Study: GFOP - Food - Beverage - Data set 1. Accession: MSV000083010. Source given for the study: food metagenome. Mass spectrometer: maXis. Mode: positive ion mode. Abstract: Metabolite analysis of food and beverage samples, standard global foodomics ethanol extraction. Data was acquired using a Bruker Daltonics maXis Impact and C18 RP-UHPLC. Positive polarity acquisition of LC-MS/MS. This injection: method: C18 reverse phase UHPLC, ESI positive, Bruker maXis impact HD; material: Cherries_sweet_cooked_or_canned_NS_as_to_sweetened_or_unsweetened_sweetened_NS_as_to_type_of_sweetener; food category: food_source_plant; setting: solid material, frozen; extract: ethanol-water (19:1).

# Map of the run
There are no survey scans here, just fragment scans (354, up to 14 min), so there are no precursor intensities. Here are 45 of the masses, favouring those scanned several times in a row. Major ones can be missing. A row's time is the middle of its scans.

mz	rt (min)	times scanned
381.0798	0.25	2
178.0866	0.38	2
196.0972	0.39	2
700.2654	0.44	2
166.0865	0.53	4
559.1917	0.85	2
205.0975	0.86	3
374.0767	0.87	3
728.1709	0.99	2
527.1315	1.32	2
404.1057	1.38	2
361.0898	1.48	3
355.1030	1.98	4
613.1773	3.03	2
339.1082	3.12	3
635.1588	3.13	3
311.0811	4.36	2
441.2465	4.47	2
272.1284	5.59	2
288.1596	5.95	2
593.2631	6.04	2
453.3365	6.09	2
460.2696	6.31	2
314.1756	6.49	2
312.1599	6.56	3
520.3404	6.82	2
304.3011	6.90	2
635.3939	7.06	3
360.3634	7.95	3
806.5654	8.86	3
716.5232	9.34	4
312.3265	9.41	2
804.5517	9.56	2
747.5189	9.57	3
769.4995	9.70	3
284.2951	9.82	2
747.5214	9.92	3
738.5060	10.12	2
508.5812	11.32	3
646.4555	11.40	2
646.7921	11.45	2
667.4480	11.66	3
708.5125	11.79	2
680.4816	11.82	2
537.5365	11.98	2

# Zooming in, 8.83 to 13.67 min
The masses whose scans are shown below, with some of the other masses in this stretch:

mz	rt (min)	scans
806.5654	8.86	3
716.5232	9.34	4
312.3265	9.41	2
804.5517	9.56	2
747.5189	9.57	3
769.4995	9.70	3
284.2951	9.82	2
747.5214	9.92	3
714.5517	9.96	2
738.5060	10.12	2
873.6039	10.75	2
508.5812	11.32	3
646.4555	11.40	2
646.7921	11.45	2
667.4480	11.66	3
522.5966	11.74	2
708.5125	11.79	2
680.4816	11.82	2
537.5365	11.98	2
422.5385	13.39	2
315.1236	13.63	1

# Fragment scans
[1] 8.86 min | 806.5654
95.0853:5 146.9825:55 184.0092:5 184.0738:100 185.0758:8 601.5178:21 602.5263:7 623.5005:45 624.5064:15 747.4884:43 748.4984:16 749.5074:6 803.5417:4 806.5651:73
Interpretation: Ion formula probably C44H82NNaO8P+. This scan alone may not settle the call.

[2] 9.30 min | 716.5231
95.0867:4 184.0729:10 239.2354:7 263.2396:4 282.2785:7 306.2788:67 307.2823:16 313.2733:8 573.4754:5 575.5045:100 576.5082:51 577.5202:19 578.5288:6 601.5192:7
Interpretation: Ion formula C39H75NO8P+; adduct and structure open.

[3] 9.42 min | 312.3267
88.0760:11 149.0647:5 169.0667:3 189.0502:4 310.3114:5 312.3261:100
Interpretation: Likely formula C20H41NO ([M+H]+, ion C20H42NO+).

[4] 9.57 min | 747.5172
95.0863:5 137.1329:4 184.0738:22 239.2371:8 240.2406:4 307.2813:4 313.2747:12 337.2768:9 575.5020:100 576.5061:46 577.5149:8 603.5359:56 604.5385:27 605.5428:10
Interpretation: Fragments: 603.5359 C39H71O4+, 313.2747 C19H37O3+, 239.2371 C16H31O+, 95.0863 C7H11+. Ion formula C40H76O10P+; adduct and structure open.

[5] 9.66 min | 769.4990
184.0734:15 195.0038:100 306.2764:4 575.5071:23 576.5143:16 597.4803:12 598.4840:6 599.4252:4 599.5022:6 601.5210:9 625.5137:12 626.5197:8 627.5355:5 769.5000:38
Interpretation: Assigned ions: 601.5210 C39H69O4+, 599.5022 C37H68NaO4+, 195.0038 C3H9NaO6P+. Likely formula C40H75O10P ([M+Na]+, ion C40H75NaO10P+). Likely class: Glycerophospholipids.

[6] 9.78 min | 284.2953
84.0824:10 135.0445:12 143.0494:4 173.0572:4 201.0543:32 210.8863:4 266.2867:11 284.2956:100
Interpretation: Ion formula C18H38NO+; adduct and structure open. This scan alone may not settle the call.

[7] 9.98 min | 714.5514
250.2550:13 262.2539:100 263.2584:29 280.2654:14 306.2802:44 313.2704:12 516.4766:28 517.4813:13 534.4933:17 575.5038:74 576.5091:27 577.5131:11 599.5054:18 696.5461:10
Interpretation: Tentatively the lipid HexCer 34:2;O3 (C40H75NO9, [M+H]+).

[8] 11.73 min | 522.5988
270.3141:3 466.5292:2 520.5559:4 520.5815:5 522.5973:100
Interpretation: Ion formula probably C36H76N+.

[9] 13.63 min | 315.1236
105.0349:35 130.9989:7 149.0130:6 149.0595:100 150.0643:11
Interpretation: [M+H]+ of C18H18O5, probably Diethylene glycol dibenzoate, O=C(OCCOCCOC(=O)c1ccccc1)c1ccccc1. This scan alone may not settle the call.
Possible structures for C18H18O5 [M+H]+ (probability): Diethylene glycol dibenzoate, O=C(OCCOCCOC(=O)c1ccccc1)c1ccccc1 0.77 | not listed 0.23

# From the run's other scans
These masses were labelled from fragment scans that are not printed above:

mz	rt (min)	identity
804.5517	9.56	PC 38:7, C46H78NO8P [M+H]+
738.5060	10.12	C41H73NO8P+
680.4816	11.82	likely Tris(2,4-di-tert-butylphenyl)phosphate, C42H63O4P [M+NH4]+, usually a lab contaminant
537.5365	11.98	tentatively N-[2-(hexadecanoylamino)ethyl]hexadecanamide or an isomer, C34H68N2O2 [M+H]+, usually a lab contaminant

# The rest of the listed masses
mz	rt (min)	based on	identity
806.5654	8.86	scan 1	tentatively C44H82NNaO8P+
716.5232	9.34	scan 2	probably C39H75NO8P+
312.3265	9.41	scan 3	probably C20H41NO [M+H]+
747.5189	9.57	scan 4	C40H76O10P+
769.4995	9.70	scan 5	probably C40H75O10P [M+Na]+
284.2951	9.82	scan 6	probably C18H38NO+
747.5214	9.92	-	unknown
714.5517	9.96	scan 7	tentatively HexCer 34:2;O3, C40H75NO9 [M+H]+
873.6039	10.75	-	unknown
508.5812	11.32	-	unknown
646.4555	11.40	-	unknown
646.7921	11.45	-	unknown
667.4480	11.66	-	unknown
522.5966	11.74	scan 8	tentatively C36H76N+
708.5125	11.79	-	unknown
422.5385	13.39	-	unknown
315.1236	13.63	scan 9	likely Diethylene glycol dibenzoate, C18H18O5 [M+H]+, usually a lab contaminant